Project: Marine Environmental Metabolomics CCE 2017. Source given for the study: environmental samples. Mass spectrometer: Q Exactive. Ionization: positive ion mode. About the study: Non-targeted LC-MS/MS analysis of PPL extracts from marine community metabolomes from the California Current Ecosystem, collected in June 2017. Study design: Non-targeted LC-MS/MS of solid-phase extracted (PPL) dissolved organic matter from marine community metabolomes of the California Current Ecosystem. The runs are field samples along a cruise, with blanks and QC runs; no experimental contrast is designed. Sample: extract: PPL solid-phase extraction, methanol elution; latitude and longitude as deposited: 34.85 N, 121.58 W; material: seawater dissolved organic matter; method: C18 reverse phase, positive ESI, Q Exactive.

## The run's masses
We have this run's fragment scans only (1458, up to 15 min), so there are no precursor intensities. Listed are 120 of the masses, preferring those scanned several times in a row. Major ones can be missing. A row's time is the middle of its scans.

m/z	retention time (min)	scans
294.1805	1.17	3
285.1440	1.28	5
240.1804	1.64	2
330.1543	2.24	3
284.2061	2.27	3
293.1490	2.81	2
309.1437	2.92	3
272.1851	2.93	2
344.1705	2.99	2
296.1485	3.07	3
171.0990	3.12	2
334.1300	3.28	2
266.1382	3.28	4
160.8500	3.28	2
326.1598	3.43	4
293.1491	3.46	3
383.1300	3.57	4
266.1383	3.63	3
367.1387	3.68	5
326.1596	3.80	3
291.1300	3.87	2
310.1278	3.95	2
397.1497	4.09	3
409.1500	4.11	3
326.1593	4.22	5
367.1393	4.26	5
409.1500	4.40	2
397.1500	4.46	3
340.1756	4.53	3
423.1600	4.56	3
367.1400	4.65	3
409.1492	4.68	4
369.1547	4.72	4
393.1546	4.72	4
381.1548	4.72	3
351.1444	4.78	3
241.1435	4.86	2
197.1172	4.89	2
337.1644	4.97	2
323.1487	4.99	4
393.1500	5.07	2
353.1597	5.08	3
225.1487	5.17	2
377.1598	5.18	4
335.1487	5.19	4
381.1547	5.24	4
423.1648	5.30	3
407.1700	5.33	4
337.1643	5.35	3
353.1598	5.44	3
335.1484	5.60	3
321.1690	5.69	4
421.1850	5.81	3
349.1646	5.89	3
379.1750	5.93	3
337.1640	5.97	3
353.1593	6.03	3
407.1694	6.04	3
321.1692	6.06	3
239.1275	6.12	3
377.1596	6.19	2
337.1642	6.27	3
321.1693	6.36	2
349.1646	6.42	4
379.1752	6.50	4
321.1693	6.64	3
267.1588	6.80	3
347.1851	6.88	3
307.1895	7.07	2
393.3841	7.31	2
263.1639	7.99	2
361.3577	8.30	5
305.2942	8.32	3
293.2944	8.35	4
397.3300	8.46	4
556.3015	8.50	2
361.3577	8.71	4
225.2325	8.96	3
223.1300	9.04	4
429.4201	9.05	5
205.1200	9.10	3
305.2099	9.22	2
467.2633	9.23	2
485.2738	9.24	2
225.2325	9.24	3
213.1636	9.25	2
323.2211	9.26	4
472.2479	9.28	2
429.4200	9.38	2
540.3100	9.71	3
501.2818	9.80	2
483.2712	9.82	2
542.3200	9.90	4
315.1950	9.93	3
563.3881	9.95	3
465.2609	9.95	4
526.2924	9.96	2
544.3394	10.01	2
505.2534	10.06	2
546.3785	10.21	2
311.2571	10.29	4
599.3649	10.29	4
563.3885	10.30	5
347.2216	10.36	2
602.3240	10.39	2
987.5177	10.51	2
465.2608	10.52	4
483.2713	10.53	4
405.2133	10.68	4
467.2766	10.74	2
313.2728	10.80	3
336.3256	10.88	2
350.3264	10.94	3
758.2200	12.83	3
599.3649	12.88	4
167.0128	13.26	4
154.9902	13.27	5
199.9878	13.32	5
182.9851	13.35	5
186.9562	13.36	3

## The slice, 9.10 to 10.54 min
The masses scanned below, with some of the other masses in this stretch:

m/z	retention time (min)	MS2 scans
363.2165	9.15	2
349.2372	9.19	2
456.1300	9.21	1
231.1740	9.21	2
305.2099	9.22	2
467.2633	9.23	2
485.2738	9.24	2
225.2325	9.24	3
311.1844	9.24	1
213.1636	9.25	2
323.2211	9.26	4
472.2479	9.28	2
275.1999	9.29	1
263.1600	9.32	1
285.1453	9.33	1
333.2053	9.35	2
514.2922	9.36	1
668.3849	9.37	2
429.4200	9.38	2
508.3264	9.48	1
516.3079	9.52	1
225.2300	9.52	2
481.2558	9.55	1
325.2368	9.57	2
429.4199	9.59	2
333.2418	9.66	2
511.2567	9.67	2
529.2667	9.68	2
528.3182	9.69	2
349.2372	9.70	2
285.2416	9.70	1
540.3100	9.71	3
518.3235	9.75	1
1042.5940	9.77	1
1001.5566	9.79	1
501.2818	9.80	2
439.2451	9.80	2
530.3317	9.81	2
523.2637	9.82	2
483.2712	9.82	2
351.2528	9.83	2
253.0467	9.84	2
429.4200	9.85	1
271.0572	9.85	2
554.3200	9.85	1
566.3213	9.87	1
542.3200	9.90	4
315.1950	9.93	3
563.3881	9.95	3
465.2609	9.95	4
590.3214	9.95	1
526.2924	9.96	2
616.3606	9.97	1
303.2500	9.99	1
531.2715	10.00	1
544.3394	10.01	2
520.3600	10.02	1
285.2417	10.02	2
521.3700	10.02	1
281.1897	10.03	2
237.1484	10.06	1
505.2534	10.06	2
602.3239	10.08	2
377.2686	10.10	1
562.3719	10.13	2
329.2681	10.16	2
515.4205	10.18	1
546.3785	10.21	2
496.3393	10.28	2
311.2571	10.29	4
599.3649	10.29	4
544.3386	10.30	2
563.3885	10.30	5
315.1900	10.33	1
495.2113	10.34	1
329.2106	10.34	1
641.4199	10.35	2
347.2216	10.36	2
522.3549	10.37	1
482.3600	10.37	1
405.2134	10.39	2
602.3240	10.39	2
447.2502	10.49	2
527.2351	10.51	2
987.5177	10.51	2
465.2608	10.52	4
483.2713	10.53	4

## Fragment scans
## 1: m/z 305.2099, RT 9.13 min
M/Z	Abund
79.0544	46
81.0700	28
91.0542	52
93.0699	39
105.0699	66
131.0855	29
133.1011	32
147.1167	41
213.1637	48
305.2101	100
Tentatively the lipid MG 16:4 (C19H30O4, [M+H-H2O]+).
Assigned peaks:
- m/z 305.2101 C19H29O3+ (precursor)
- m/z 213.1637 C16H21+ (loss of C3H8O3)
- m/z 147.1167 C11H15+
- m/z 131.0855 C10H11+
- m/z 105.0699 C8H9+
- m/z 93.0699 C7H9+
- m/z 91.0542 C7H7+
- m/z 81.0700 C6H9+
- m/z 79.0544 C6H7+

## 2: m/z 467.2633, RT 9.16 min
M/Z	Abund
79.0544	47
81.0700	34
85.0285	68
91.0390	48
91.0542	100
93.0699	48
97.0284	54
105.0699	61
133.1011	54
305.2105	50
Likely the lipid MGMG 16:4 (C25H40O9, [M+H-H2O]+).
Assigned peaks:
- m/z 305.2105 C19H29O3+
- m/z 105.0699 C8H9+
- m/z 97.0284 C5H5O2+
- m/z 93.0699 C7H9+
- m/z 91.0542 C7H7+
- m/z 91.0390 C3H7O3+
- m/z 85.0285 C4H5O2+
- m/z 81.0700 C6H9+
- m/z 79.0544 C6H7+

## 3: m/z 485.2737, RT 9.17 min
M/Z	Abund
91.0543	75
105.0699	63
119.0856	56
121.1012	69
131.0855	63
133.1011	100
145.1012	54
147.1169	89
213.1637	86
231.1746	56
Appears at about the same time as scan 2, and together they fit one molecule, C25H40O9, as [M+H-H2O]+ there and [M+H]+ here. Tentatively the lipid MGMG 16:4 (C25H40O9, [M+H]+).
Assigned peaks:
- m/z 231.1746 C16H23O+
- m/z 213.1637 C16H21+
- m/z 147.1169 C11H15+
- m/z 131.0855 C10H11+
- m/z 119.0856 C9H11+
- m/z 105.0699 C8H9+
- m/z 91.0543 C7H7+

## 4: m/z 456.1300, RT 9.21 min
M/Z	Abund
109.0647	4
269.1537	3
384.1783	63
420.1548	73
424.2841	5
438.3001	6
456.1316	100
Precursor loses HCl to 420.1548. Fragments with one fitting formula: 109.0647 C7H9O+.

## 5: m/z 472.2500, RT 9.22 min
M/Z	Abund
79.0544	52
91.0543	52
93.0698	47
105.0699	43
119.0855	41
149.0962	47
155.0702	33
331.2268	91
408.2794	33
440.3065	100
Fragments with one fitting formula: 155.0702 C8H11O3+, 149.0962 C10H13O+, 119.0855 C9H11+, 105.0699 C8H9+, 93.0698 C7H9+, 91.0543 C7H7+, 79.0544 C6H7+. Possible markers: 91.0543 (benzyl or tropylium).

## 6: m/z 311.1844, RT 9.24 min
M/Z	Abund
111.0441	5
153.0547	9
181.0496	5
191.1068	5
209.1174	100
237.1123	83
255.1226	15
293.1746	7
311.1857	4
C17H27O5+; most likely C17H26O5 as [M+H]+. No structure assigned.
Assigned peaks:
- m/z 311.1857 C17H27O5+ (precursor)
- m/z 293.1746 C17H25O4+ (loss of H2O)
- m/z 255.1226 C13H19O5+ (loss of C4H8)
- m/z 237.1123 C13H17O4+ (loss of C4H10O)
- m/z 209.1174 C12H17O3+
- m/z 191.1068 C12H15O2+
- m/z 181.0496 C9H9O4+
- m/z 153.0547 C8H9O3+
- m/z 111.0441 C6H7O2+

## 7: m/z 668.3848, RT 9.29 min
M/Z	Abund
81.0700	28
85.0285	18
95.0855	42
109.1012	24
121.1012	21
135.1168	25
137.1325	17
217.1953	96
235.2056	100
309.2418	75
Ion formula probably C31H58NO14+.
Assigned peaks:
- m/z 309.2418 C19H33O3+
- m/z 235.2056 C16H27O+
- m/z 217.1953 C16H25+
- m/z 137.1325 C10H17+
- m/z 135.1168 C10H15+
- m/z 109.1012 C8H13+
- m/z 95.0855 C7H11+
- m/z 85.0285 C4H5O2+
- m/z 81.0700 C6H9+

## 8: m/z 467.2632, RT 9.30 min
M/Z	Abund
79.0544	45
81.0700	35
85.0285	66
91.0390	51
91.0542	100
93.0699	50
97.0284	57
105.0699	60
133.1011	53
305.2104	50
Likely the lipid MGMG 16:4 (C25H40O9, [M+H-H2O]+).
Assigned peaks:
- m/z 305.2104 C19H29O3+
- m/z 105.0699 C8H9+
- m/z 97.0284 C5H5O2+
- m/z 93.0699 C7H9+
- m/z 91.0542 C7H7+
- m/z 91.0390 C3H7O3+
- m/z 85.0285 C4H5O2+
- m/z 81.0700 C6H9+
- m/z 79.0544 C6H7+

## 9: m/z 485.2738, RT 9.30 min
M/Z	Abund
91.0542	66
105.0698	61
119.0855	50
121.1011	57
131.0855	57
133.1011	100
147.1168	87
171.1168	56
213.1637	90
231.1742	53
Comes out with scan 2, and the two masses fit one molecule, C25H40O9, as [M+H-H2O]+ there and [M+H]+ here. Tentatively the lipid MGMG 16:4 (C25H40O9, [M+H]+).
Assigned peaks:
- m/z 231.1742 C16H23O+
- m/z 213.1637 C16H21+
- m/z 171.1168 C13H15+
- m/z 147.1168 C11H15+
- m/z 131.0855 C10H11+
- m/z 119.0855 C9H11+
- m/z 105.0698 C8H9+
- m/z 91.0542 C7H7+

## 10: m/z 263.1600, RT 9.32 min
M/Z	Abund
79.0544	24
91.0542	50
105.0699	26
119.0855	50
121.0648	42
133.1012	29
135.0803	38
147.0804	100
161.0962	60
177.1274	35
Fragments with one fitting formula: 79.0544 C6H7+.

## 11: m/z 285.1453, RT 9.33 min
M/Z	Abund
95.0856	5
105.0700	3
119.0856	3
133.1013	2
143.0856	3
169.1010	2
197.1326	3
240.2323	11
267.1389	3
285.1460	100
Fragments with one fitting formula: 143.0856 C11H11+, 119.0856 C9H11+, 105.0700 C8H9+, 95.0856 C7H11+.

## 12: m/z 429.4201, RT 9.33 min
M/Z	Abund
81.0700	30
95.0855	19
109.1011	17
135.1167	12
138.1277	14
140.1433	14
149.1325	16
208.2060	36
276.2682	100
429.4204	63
Tentatively CC(C)=CCNCCCCN(CC=C(C)C)CC1C(C)=CCC2C(C)(C)CCCC12C or a related isomer (C29H52N2, [M+H]+).
Assigned peaks:
- m/z 429.4204 C29H53N2+ (precursor)
- m/z 276.2682 C19H34N+
- m/z 208.2060 C14H26N+
- m/z 149.1325 C11H17+
- m/z 140.1433 C9H18N+
- m/z 138.1277 C9H16N+
- m/z 135.1167 C10H15+
- m/z 109.1011 C8H13+
- m/z 95.0855 C7H11+
- m/z 81.0700 C6H9+
Chance of each structure for C29H52N2 [M+H]+:
- 19% CC(C)=CCNCCCCN(CC=C(C)C)CC1C(C)=CCC2C(C)(C)CCCC12C
- 10% CC(C)=CCCC(C)=CCCC(C)=CCNCCCCNCC=C(C)CCC=C(C)C (in silico)
- 71% something else

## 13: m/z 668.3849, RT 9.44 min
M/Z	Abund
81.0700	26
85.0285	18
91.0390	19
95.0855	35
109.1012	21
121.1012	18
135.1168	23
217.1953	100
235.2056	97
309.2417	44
Ion formula probably C31H58NO14+.
Assigned peaks:
- m/z 309.2417 C19H33O3+
- m/z 235.2056 C16H27O+
- m/z 217.1953 C16H25+
- m/z 135.1168 C10H15+
- m/z 109.1012 C8H13+
- m/z 95.0855 C7H11+
- m/z 91.0390 C3H7O3+
- m/z 85.0285 C4H5O2+
- m/z 81.0700 C6H9+

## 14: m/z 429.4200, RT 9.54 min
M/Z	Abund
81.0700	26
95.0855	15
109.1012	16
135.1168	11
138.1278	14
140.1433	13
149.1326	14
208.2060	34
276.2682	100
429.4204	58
Tentatively CC(C)=CCNCCCCN(CC=C(C)C)CC1C(C)=CCC2C(C)(C)CCCC12C or a related isomer (C29H52N2, [M+H]+).
Assigned peaks:
- m/z 429.4204 C29H53N2+ (precursor)
- m/z 276.2682 C19H34N+
- m/z 208.2060 C14H26N+
- m/z 149.1326 C11H17+
- m/z 140.1433 C9H18N+
- m/z 138.1278 C9H16N+
- m/z 135.1168 C10H15+
- m/z 109.1012 C8H13+
- m/z 95.0855 C7H11+
- m/z 81.0700 C6H9+
Chance of each structure for C29H52N2 [M+H]+:
- 19% CC(C)=CCNCCCCN(CC=C(C)C)CC1C(C)=CCC2C(C)(C)CCCC12C
- 10% CC(C)=CCCC(C)=CCCC(C)=CCNCCCCNCC=C(C)CCC=C(C)C (in silico)
- 71% something else

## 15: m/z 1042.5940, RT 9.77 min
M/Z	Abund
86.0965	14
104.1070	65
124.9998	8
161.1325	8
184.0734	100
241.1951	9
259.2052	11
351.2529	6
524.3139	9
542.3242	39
Fragments with one fitting formula: 161.1325 C12H17+, 104.1070 C5H14NO+, 86.0965 C5H12N+. Possible markers: 104.1070 (choline).

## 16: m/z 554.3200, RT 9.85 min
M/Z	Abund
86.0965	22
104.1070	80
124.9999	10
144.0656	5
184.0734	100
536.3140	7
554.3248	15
Tentatively the lipid LPC 21:6 (C29H48NO7P, [M+H]+).
Assigned peaks:
- m/z 554.3248 C29H49NO7P+ (precursor)
- m/z 536.3140 C29H47NO6P+ (loss of H2O)
- m/z 184.0734 C5H15NO4P+
- m/z 144.0656 C6H10NO3+
- m/z 124.9999 C2H6O4P+
- m/z 104.1070 C5H14NO+
- m/z 86.0965 C5H12N+

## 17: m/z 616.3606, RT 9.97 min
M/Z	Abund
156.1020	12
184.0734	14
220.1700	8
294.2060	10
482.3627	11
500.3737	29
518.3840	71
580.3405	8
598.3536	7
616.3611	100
Precursor loses 2 H2O to 580.3405, H3PO4 to 518.3840. Fragments with one fitting formula: 156.1020 C8H14NO2+.

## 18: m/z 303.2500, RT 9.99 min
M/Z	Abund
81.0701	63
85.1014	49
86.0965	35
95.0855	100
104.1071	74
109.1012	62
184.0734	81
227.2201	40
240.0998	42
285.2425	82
Fragments with one fitting formula: 95.0855 C7H11+, 86.0965 C5H12N+, 85.1014 C6H13+, 81.0701 C6H9+.

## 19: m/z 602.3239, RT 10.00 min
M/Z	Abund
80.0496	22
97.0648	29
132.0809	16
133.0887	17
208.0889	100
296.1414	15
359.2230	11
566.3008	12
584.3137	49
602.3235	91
Precursor loses H2O to 584.3137. Formula candidates: C33H49NO7P+ 0.85. Top candidate: [M+H]+ of C33H48NO7P. Under C33H49NO7P+: fragment formulas: 584.3137 C33H47NO6P+, 566.3008 C33H45NO5P+, 359.2230 C22H31O4+, 296.1414 C15H23NO3P+, 132.0809 C9H10N+, 97.0648 C6H9O+, 80.0496 C5H6N+.

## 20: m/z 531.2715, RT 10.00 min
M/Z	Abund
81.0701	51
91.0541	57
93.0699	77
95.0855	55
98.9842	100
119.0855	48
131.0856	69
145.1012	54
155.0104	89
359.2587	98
Tentatively the lipid LPG 20:5 (C26H43O9P, [M+H]+).
Assigned peaks:
- m/z 359.2587 C23H35O3+
- m/z 155.0104 C3H8O5P+
- m/z 131.0856 C10H11+
- m/z 119.0855 C9H11+
- m/z 98.9842 H4O4P+
- m/z 95.0855 C7H11+
- m/z 93.0699 C7H9+
- m/z 91.0541 C7H7+
- m/z 81.0701 C6H9+

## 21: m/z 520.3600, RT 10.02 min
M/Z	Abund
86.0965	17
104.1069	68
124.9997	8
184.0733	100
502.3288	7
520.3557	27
Fragments with one fitting formula: 104.1069 C5H14NO+, 86.0965 C5H12N+. Possible markers: 104.1069 (choline). Formula candidates: C28H51NNaO6+ 0.14.

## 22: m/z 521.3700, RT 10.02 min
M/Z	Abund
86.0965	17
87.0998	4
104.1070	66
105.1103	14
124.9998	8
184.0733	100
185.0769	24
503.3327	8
Fragments with one fitting formula: 104.1070 C5H14NO+, 86.0965 C5H12N+. Possible markers: 104.1070 (choline).

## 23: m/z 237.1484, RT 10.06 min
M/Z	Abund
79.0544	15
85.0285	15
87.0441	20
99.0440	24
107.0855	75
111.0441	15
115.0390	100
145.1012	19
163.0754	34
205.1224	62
Tentatively the lipid FA 13:4;O methyl ester (C14H20O3, [M+H]+).
Assigned peaks:
- m/z 205.1224 C13H17O2+ (loss of CH4O)
- m/z 163.0754 C10H11O2+ (loss of C4H10O)
- m/z 115.0390 C5H7O3+
- m/z 111.0441 C6H7O2+
- m/z 107.0855 C8H11+
- m/z 99.0440 C5H7O2+
- m/z 87.0441 C4H7O2+
- m/z 85.0285 C4H5O2+
- m/z 79.0544 C6H7+

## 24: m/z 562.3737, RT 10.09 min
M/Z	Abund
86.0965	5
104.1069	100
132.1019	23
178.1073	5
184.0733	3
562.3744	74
Tentatively LDGCC 22:6, CCC=CCC=CCC=CCC=CCC=CCC=CCCC(=O)OCC(O)COC(OCC[N+](C)(C)C)C(=O)[O-] or a related isomer (C32H51NO7, [M+H]+). Likely class: Glycerolipids.
Assigned peaks:
- m/z 562.3744 C32H52NO7+ (precursor)
- m/z 178.1073 C7H16NO4+
- m/z 132.1019 C6H14NO2+
- m/z 104.1069 C5H14NO+
- m/z 86.0965 C5H12N+

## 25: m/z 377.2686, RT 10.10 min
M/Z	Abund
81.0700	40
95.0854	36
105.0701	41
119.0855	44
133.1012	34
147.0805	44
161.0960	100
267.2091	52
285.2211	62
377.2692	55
Ion formula probably C23H37O4+.
Assigned peaks:
- m/z 377.2692 C23H37O4+ (precursor)
- m/z 285.2211 C20H29O+ (loss of C3H8O3)
- m/z 161.0960 C11H13O+
- m/z 147.0805 C10H11O+
- m/z 119.0855 C9H11+
- m/z 105.0701 C8H9+
- m/z 95.0854 C7H11+
- m/z 81.0700 C6H9+

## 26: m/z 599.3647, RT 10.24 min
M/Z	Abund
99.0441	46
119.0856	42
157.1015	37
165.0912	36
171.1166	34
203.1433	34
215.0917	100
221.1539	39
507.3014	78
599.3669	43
Fragments with one fitting formula: 171.1166 C13H15+, 157.1015 C12H13+, 119.0856 C9H11+, 99.0441 C5H7O2+. Formula candidates: C29H51N4O9+ 0.39.

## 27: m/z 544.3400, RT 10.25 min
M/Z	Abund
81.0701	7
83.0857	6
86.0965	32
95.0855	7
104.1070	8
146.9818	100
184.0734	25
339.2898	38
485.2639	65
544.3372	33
Likely the lipid LPC 18:1 (C26H52NO7P, [M+Na]+).
Assigned peaks:
- m/z 544.3372 C26H52NNaO7P+ (precursor)
- m/z 485.2639 C23H43NaO7P+ (loss of C3H9N)
- m/z 339.2898 C21H39O3+
- m/z 146.9818 C2H5NaO4P+
- m/z 104.1070 C5H14NO+
- m/z 95.0855 C7H11+
- m/z 86.0965 C5H12N+
- m/z 83.0857 C6H11+
- m/z 81.0701 C6H9+

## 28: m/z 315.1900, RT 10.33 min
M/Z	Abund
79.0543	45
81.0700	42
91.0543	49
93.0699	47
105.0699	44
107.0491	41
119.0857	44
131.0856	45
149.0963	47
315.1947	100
Fragments with one fitting formula: 149.0963 C10H13O+, 131.0856 C10H11+, 119.0857 C9H11+, 107.0491 C7H7O+, 105.0699 C8H9+, 93.0699 C7H9+, 91.0543 C7H7+, 81.0700 C6H9+, 79.0543 C6H7+. Possible markers: 91.0543 (benzyl or tropylium). Formula candidates: C15H27N2O5+ 0.14.

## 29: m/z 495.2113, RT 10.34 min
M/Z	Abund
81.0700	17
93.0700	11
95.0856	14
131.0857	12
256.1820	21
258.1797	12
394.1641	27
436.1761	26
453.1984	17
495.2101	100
Fragments with one fitting formula: 131.0857 C10H11+, 95.0856 C7H11+, 93.0700 C7H9+, 81.0700 C6H9+.

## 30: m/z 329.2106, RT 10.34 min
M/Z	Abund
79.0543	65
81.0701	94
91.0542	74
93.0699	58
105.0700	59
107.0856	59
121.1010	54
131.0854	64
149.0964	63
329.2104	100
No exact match. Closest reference: 9-hydroxy-1,4a-dimethyl-7-propan-2-yl-2,3,4,9,10,10a-hexahydrophenanthrene-1-carboxylic acid, CC(C)c1ccc2c(c1)C(O)CC1C(C)(C(=O)O)CCCC21C ([M+H]+ 317.2111), shifted by +12.0000 (+C). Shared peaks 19, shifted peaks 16. So [M+H]+ of C21H28O3. Treat the relationship as a lead only.
Assigned peaks:
- m/z 329.2104 C21H29O3+ (precursor)
- m/z 149.0964 C10H13O+
- m/z 131.0854 C10H11+
- m/z 107.0856 C8H11+
- m/z 105.0700 C8H9+
- m/z 93.0699 C7H9+
- m/z 91.0542 C7H7+
- m/z 81.0701 C6H9+
- m/z 79.0543 C6H7+

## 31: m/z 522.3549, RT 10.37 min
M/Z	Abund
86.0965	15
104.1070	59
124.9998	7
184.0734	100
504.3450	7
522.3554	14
Comes out with scan 27, and together they fit one molecule, C26H52NO7P, as [M+Na]+ there and [M+H]+ here. Fragments are those of a lysophosphatidylcholine. Mass fits LPC 18:1, C26H52NO7P, as [M+H]+. The chain is known only by its carbons and double bonds.
Assigned peaks:
- m/z 522.3554 C26H53NO7P+ (precursor)
- m/z 504.3450 C26H51NO6P+ (loss of H2O)
- m/z 184.0734 C5H15NO4P+
- m/z 124.9998 C2H6O4P+
- m/z 104.1070 C5H14NO+
- m/z 86.0965 C5H12N+

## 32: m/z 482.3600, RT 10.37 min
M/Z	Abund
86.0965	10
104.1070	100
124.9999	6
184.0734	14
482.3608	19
Likely the lipid LPC O-16:0 (C24H52NO6P, [M+H]+).
Assigned peaks:
- m/z 482.3608 C24H53NO6P+ (precursor)
- m/z 184.0734 C5H15NO4P+
- m/z 124.9999 C2H6O4P+
- m/z 104.1070 C5H14NO+
- m/z 86.0965 C5H12N+

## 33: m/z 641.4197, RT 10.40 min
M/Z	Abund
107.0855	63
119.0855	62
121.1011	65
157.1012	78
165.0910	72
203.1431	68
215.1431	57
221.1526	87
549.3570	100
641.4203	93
Composition C42H57O5+; not identified further. Likely class: Prenol lipids.
Assigned peaks:
- m/z 641.4203 C42H57O5+ (precursor)
- m/z 549.3570 C35H49O5+ (loss of C7H8)
- m/z 221.1526 C14H21O2+
- m/z 215.1431 C15H19O+
- m/z 203.1431 C14H19O+
- m/z 165.0910 C10H13O2+
- m/z 157.1012 C12H13+
- m/z 119.0855 C9H11+
- m/z 107.0855 C8H11+
Chance of each structure for C42H58O6 [M+H-H2O]+:
- 23% Fucoxanthin, CC(=O)OC1CC(C)(C)C(=C=CC(C)=CC=CC(C)=CC=CC=C(C)C=CC=C(C)C(=O)CC23OC2(C)CC(O)CC3(C)C)C(C)(O)C1
- 77% something else

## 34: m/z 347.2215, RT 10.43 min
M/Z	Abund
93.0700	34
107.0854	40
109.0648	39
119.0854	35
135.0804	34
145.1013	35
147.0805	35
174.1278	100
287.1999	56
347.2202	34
C21H31O4+; most likely C21H30O4 as [M+H]+. No structure assigned.
Assigned peaks:
- m/z 347.2202 C21H31O4+ (precursor)
- m/z 287.1999 C19H27O2+ (loss of C2H4O2)
- m/z 147.0805 C10H11O+
- m/z 135.0804 C9H11O+
- m/z 119.0854 C9H11+
- m/z 109.0648 C7H9O+
- m/z 107.0854 C8H11+
- m/z 93.0700 C7H9+

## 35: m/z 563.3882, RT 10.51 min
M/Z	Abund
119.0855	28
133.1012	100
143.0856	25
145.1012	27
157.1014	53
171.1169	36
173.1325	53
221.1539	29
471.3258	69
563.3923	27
C40H51O2+; most likely C40H50O2 as [M+H]+. No structure assigned. Likely class: Prenol lipids.
Assigned peaks:
- m/z 563.3923 C40H51O2+ (precursor)
- m/z 471.3258 C33H43O2+ (loss of C7H8)
- m/z 221.1539 C14H21O2+
- m/z 173.1325 C13H17+
- m/z 171.1169 C13H15+
- m/z 157.1014 C12H13+
- m/z 143.0856 C11H11+
- m/z 119.0855 C9H11+

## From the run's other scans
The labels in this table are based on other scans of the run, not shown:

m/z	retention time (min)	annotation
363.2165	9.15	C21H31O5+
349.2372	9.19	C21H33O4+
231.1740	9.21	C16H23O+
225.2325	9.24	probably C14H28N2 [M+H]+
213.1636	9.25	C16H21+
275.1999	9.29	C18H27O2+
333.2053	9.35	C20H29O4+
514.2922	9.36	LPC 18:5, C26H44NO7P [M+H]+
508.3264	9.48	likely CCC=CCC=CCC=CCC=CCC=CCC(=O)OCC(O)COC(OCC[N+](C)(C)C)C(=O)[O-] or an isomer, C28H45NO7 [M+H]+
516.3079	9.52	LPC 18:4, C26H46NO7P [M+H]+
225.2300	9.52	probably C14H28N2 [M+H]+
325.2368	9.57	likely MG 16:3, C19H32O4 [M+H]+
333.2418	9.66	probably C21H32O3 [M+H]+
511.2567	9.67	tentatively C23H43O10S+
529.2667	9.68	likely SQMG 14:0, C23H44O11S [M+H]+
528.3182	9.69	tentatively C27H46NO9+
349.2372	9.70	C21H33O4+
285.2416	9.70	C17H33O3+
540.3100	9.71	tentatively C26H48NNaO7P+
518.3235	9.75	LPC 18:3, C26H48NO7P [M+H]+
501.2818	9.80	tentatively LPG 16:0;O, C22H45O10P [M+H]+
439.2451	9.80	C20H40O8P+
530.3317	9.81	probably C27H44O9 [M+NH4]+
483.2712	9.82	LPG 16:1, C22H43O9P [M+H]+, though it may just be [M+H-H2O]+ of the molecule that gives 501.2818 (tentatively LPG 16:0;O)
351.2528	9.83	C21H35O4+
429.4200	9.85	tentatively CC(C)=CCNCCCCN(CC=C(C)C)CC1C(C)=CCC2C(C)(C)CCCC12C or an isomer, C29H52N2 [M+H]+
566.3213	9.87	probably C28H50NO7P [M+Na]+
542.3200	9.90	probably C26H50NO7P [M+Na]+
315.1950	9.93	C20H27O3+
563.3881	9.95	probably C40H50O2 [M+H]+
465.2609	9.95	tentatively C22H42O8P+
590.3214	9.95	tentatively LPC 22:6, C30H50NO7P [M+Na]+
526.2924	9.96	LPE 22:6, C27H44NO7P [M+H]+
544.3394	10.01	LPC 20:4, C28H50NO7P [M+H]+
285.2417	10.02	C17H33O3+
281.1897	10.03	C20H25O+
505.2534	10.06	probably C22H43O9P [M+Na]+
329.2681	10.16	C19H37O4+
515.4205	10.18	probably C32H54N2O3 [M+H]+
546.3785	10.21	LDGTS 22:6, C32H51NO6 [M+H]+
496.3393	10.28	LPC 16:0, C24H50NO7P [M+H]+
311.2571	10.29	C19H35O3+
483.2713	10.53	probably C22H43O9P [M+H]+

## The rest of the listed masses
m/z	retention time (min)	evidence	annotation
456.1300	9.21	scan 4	no label
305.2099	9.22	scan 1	tentatively MG 16:4, C19H30O4 [M+H-H2O]+
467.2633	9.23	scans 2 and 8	likely MGMG 16:4, C25H40O9 [M+H-H2O]+
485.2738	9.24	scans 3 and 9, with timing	probably [M+H]+ of the molecule that gives 467.2633 (likely MGMG 16:4)
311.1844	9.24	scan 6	probably C17H26O5 [M+H]+
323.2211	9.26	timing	probably [M+H]+ of the molecule that gives 305.2099 (tentatively MG 16:4)
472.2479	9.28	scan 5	no label
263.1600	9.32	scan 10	no label
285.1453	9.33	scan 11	no label
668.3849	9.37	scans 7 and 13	tentatively C31H58NO14+
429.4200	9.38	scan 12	tentatively CC(C)=CCNCCCCN(CC=C(C)C)CC1C(C)=CCC2C(C)(C)CCCC12C or an isomer, C29H52N2 [M+H]+
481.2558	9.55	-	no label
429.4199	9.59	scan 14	tentatively CC(C)=CCNCCCCN(CC=C(C)C)CC1C(C)=CCC2C(C)(C)CCCC12C or an isomer, C29H52N2 [M+H]+
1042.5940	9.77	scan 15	no label
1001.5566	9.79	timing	probably [2M+H]+ of the molecule that gives 501.2818 (tentatively LPG 16:0;O)
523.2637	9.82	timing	probably [M+Na]+ of the molecule that gives 501.2818 (tentatively LPG 16:0;O)
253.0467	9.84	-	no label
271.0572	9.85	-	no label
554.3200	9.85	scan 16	tentatively LPC 21:6, C29H48NO7P [M+H]+
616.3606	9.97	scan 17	no label
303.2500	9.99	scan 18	no label
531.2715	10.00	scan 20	tentatively LPG 20:5, C26H43O9P [M+H]+
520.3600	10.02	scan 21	no label
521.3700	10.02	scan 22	no label
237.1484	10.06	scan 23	tentatively FA 13:4;O methyl ester, C14H20O3 [M+H]+
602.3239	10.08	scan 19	no label
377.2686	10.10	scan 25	tentatively C23H37O4+
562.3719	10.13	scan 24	tentatively LDGCC 22:6 or an isomer, C32H51NO7 [M+H]+
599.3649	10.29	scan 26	no label
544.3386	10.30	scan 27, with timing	probably [M+Na]+ of the molecule that gives 522.3549 (LPC 18:1)
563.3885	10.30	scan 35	probably C40H50O2 [M+H]+
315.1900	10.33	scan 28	no label
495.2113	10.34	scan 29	no label
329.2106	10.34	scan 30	probably C21H28O3 [M+H]+
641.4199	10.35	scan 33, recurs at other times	C42H57O5+ (perhaps background, or a peak's tail)
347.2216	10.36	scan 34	probably C21H30O4 [M+H]+
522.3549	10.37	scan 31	LPC 18:1, C26H52NO7P [M+H]+
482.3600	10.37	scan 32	likely LPC O-16:0, C24H52NO6P [M+H]+
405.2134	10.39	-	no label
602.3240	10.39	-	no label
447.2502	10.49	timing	probably [M+H-2H2O]+ of the molecule that gives 483.2713 (C22H43O9P)
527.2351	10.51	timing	probably [M+2Na-H]+ of the molecule that gives 483.2713 (C22H43O9P)
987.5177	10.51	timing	probably [2M+Na]+ of the molecule that gives 483.2713 (C22H43O9P)
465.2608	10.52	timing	probably [M+H-H2O]+ of the molecule that gives 483.2713 (C22H43O9P)

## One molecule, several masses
- At 9.22 min, 2 masses probably come from one molecule, tentatively MG 16:4 (C19H30O4): 305.2099 [M+H-H2O]+ and 323.2211 [M+H]+.
- At 9.23 min, 2 masses probably come from one molecule, likely MGMG 16:4 (C25H40O9): 467.2633 [M+H-H2O]+ and 485.2738 [M+H]+.
- At 9.80 min, 3 masses probably come from one molecule, tentatively LPG 16:0;O (C22H45O10P): 501.2818 [M+H]+, 523.2637 [M+Na]+ and 1001.5566 [2M+H]+.
- At 10.37 min, 2 masses probably come from one molecule, LPC 18:1 (C26H52NO7P): 522.3549 [M+H]+ and 544.3386 [M+Na]+.
- At 10.53 min, 5 masses probably come from one molecule, C22H43O9P: 483.2713 [M+H]+, 465.2608 [M+H-H2O]+, 447.2502 [M+H-2H2O]+, 527.2351 [M+2Na-H]+ and 987.5177 [2M+Na]+.